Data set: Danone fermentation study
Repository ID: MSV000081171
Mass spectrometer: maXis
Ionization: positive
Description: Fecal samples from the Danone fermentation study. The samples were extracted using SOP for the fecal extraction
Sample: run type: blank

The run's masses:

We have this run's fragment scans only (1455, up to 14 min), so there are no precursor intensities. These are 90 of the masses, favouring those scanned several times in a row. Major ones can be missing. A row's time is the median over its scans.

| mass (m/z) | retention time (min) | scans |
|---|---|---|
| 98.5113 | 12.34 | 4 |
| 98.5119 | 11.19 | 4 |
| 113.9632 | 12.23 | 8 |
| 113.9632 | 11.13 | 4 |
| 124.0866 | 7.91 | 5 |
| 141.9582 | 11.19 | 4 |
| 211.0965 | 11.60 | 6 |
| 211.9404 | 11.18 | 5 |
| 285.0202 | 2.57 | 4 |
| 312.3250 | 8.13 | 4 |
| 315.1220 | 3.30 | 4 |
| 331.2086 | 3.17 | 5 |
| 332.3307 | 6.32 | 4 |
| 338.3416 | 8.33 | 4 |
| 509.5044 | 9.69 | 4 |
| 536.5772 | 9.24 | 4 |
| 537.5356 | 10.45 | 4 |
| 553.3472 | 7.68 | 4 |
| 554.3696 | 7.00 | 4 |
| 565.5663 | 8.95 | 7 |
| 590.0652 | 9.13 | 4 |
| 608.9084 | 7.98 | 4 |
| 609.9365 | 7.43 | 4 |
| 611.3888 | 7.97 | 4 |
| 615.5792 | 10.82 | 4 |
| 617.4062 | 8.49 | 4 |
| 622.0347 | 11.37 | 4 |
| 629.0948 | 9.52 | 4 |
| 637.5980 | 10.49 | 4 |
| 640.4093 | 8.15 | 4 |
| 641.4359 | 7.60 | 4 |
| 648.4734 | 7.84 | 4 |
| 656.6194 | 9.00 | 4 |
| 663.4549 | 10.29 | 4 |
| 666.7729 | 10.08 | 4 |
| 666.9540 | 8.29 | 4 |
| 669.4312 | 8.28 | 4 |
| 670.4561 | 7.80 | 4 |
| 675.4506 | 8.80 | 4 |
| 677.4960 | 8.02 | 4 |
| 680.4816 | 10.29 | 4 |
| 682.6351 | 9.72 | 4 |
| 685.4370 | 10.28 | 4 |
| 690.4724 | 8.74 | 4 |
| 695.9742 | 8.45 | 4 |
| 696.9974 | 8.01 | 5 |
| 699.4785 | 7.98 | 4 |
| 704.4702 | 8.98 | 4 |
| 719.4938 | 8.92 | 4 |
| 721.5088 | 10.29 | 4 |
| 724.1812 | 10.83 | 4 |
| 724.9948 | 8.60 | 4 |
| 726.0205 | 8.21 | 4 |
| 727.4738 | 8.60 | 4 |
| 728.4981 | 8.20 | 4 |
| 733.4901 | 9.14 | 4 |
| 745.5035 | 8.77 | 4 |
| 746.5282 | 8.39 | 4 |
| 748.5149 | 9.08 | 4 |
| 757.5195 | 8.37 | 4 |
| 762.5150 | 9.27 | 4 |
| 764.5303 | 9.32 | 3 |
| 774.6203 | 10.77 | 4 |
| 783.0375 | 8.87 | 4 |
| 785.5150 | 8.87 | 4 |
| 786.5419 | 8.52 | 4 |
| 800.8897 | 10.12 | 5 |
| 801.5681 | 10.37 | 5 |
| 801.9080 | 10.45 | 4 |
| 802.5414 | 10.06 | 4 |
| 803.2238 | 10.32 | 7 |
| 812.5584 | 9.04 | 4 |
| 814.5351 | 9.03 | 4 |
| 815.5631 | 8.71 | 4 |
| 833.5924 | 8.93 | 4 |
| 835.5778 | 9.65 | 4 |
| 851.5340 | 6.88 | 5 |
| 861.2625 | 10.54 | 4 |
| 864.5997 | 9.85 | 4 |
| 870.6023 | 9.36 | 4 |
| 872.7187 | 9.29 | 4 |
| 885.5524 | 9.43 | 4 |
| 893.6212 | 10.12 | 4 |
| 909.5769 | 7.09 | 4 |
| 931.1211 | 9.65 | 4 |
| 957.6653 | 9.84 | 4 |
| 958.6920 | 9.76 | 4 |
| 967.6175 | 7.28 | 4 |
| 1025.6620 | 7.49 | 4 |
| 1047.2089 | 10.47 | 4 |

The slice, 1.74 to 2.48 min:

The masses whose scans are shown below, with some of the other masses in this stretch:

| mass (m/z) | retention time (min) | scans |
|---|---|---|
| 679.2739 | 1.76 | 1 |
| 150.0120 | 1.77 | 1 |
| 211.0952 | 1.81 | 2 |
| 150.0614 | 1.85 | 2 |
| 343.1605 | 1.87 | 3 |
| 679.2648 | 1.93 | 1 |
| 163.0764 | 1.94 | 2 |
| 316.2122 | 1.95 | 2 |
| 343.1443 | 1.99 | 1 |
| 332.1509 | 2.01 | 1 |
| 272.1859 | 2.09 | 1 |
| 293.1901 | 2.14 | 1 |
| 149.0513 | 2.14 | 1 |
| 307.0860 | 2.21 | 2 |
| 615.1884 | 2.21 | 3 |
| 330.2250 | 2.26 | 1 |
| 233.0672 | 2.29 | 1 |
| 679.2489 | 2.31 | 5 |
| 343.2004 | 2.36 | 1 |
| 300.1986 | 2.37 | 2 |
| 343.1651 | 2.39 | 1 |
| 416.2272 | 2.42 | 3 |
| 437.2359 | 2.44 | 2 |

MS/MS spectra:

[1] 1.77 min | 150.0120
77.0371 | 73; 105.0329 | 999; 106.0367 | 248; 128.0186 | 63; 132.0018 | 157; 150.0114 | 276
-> Precursor loses H2O to 132.0018. Candidate ion formulas, none certain: C6H4N3S+, score 0.19. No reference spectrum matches.

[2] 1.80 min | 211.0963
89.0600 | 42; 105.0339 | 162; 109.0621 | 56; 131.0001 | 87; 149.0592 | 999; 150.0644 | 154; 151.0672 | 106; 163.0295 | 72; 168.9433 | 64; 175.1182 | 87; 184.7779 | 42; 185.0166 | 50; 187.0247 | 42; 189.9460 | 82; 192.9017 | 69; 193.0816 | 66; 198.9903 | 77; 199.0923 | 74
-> [M+H]+ of C11H14O4, probably 2-(2-Hydroxyethoxy)ethyl benzoate, O=C(OCCOCCO)c1ccccc1. Likely class: Benzene and substituted derivatives. A better scan would help confirm this.
Peaks: 89.0600 = C4H9O2+ (piece *CCOCCO) | 105.0339 = C7H5O+ benzoyl | 149.0592 = C9H9O2+ (piece *CCOC(=O)c1ccccc1)
Possible structures for C11H14O4 [M+H]+ (probability): 2-(2-Hydroxyethoxy)ethyl benzoate, O=C(OCCOCCO)c1ccccc1 71% | something else 29%

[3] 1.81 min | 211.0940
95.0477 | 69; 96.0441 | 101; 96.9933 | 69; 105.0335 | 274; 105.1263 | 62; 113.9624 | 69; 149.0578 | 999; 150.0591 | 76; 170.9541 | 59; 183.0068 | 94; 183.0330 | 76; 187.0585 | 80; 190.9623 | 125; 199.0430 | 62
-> Tentative composition C9H16NaO4+. A better scan would help confirm this.
Peaks: 105.0335 = C7H5O+ | 149.0578 = C7H10NaO2+ loss of C2H6O2

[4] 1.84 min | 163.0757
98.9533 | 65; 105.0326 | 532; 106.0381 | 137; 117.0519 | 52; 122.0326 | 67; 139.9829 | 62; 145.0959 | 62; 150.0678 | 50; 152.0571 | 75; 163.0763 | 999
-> C10H11O2+; most likely C10H10O2 as [M+H]+. No structure assigned.
Peaks: 105.0326 = C7H5O+ loss of C3H6O | 163.0763 = C10H11O2+ (precursor)
Possible structures for C10H10O2 [M+H]+ (probability): Benzoylacetone, CC(=O)CC(=O)c1ccccc1 42% | 1-(7-methoxycyclohepta-1,3,4,6-tetraen-1-yl)ethanone, COC1=CC=C=CC=C1C(C)=O 10% | Allyl benzoate, C=CCOC(=O)c1ccccc1 9% | something else 39%

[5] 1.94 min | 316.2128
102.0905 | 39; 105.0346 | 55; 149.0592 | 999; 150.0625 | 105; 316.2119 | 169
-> Tentative composition C16H30NO5+. A better scan would help confirm this.
Peaks: 149.0592 = C9H9O2+ | 316.2119 = C16H30NO5+ (precursor)

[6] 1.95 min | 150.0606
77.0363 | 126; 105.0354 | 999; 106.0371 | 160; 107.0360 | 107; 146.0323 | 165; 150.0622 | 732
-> Tentative composition C7H10NaO2+. The selected precursor is its M+1 isotope peak.

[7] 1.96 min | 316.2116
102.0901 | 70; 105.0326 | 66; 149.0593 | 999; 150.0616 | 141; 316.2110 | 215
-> Tentative composition C16H30NO5+. A better scan would help confirm this.
Peaks: 105.0326 = C7H5O+ | 149.0593 = C9H9O2+ | 316.2110 = C16H30NO5+ (precursor)

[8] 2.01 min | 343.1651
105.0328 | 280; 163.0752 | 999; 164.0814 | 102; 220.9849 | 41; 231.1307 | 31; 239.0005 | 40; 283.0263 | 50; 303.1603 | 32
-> Candidate ion formulas, none certain: C19H23N2O4+, score 0.43. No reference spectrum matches.

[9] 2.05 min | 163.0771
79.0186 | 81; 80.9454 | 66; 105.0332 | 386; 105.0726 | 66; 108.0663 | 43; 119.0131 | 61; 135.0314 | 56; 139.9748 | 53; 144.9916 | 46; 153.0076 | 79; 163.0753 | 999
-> By mass alone: 79.0186 C5H3O+. No confident formula. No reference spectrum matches.

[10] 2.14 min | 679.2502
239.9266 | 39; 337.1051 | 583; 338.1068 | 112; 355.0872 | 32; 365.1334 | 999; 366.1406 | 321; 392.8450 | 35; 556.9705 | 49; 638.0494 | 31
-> Candidate ion formulas, none certain: C35H39N2O12+, score 0.09. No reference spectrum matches.

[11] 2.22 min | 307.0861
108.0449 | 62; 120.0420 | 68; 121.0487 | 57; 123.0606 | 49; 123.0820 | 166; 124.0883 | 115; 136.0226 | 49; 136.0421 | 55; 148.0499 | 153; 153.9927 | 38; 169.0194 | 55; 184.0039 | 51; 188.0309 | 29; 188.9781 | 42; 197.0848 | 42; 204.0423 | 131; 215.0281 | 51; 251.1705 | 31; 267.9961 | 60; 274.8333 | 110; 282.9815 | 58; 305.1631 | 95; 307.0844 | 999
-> C13H15N4O3S+; most likely C13H14N4O3S as [M+H]+. No structure assigned.
Peaks: 108.0449 = C6H6NO+ loss of C7H9N3O2S | 120.0420 = C5H4N4+• | 136.0421 = C4H10NO2S+ loss of C9H5N3O | 148.0499 = C7H6N3O+ loss of C6H9NO2S | 169.0194 = C7H7NO2S+• | 184.0039 = C5H4N4O2S+• | 215.0281 = C11H7N2OS+ loss of C2H8N2O2 | 307.0844 = C13H15N4O3S+ (precursor)
Possible structures for C13H14N4O3S [M+H]+ (probability): C=Nc1ccc(S(=O)(=O)Nc2nc(C)cc(C)n2)cc1O (in silico) 11% | formylsulfamethin, Cc1cc(NS(=O)(=O)c2ccc(NC=O)cc2)nc(C)n1 10% | Cc1cc(C)nc(NS(=O)(=O)c2ccc(NC=O)cc2)n1 5% | C=Nc1ccc(S(=O)(=O)Nc2nc(C)cc(C)n2)c(O)c1 (in silico) 3% | something else 71%

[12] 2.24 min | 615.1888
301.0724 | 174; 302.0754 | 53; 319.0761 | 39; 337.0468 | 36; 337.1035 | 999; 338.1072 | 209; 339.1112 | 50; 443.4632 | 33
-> No confident formula. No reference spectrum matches.

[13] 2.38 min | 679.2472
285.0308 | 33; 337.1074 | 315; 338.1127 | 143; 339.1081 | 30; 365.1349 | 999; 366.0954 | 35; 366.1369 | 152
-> Candidate ion formulas, none certain: C33H40N2NaO12+, score 0.12. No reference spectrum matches.

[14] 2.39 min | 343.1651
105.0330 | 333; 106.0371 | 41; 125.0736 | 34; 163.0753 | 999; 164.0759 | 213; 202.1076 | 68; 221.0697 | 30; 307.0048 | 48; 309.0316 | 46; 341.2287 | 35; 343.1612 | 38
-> Candidate ion formulas, none certain: C19H23N2O4+, score 0.69. Top candidate: [M+H]+ of C19H22N2O4. Under C19H23N2O4+: peaks explained: 202.1076 C9H16NO4+, 163.0753 C10H11O2+, 105.0330 C7H5O+. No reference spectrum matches.

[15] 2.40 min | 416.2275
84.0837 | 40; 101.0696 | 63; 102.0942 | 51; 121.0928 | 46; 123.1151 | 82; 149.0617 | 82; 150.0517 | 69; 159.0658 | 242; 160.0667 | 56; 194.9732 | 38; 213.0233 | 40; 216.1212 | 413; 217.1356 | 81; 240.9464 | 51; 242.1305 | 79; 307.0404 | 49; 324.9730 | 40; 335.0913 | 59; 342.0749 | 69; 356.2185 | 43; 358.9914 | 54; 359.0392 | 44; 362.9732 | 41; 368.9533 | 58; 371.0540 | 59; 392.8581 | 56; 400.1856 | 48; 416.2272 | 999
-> Tentative composition C20H34NO8+. A better scan would help confirm this.

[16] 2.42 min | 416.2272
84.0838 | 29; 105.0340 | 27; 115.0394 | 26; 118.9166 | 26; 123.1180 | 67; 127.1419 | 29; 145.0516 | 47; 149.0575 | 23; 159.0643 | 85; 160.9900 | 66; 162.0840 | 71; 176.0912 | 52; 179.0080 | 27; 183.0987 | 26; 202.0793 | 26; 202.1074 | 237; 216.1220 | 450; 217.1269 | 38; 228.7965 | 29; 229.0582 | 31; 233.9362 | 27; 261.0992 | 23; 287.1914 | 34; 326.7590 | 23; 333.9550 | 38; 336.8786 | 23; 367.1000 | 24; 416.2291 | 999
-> C20H34NO8+; most likely C20H33NO8 as [M+H]+. No structure assigned. A better scan would help confirm this.
Peaks: 105.0340 = C7H5O+ | 115.0394 = C5H7O3+ | 145.0516 = C9H7NO+• | 159.0643 = C7H11O4+ | 176.0912 = C7H14NO4+ | 202.1074 = C9H16NO4+ | 216.1220 = C10H18NO4+ | 416.2291 = C20H34NO8+ (precursor)
Possible structures for C20H33NO8 [M+H]+ (probability): COC(=O)CCC(=O)OCCN1C(C)(C)CC(OC(=O)CCC(=O)O)CC1(C)C (in silico) 10% | something else 90%

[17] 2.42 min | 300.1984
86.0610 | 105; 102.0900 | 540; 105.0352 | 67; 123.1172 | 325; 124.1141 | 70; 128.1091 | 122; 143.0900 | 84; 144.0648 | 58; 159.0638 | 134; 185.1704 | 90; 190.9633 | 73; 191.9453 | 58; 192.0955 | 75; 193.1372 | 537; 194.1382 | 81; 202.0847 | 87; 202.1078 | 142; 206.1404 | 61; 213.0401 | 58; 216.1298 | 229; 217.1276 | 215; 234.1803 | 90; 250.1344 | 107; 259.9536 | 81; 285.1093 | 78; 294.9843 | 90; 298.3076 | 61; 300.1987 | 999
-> By mass alone: 123.1172 C9H15+. No confident formula. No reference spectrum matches.

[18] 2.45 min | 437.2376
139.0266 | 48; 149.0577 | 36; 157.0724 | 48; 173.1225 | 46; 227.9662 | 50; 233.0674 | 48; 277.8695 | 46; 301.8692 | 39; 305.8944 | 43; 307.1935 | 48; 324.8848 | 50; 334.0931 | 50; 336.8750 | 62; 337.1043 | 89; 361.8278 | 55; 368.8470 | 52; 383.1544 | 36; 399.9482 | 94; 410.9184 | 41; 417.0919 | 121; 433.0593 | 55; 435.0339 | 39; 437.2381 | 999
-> Tentative composition C18H38NaO10+. Another ion of the same compound would help confirm this.

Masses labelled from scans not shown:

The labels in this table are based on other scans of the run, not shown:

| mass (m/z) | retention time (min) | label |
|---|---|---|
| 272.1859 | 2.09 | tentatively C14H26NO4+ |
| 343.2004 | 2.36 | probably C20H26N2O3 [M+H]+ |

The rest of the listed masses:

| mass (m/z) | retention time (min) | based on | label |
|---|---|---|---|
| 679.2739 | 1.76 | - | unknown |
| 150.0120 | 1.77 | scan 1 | unknown |
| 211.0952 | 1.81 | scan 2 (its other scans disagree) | likely 2-(2-Hydroxyethoxy)ethyl benzoate, C11H14O4 [M+H]+, usually a lab contaminant |
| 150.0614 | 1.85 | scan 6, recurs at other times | perhaps an isotope peak of C7H10NaO2+ (perhaps background, or a peak's tail) |
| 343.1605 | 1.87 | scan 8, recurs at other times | unknown (perhaps background, or a peak's tail) |
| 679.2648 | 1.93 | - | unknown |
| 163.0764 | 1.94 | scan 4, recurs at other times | probably C10H10O2 [M+H]+ (perhaps background, or a peak's tail) |
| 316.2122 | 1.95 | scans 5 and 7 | tentatively C16H30NO5+ |
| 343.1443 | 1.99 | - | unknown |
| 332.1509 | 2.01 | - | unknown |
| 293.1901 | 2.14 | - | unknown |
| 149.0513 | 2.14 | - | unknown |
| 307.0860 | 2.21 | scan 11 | probably C13H14N4O3S [M+H]+ |
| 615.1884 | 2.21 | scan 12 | unknown |
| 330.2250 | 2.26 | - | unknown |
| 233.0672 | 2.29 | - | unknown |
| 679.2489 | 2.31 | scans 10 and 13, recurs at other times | unknown (perhaps background, or a peak's tail) |
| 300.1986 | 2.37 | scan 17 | unknown |
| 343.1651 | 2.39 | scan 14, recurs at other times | unknown (perhaps background, or a peak's tail) |
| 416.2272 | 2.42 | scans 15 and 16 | probably C20H33NO8 [M+H]+ |
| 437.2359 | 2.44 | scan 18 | tentatively C18H38NaO10+ |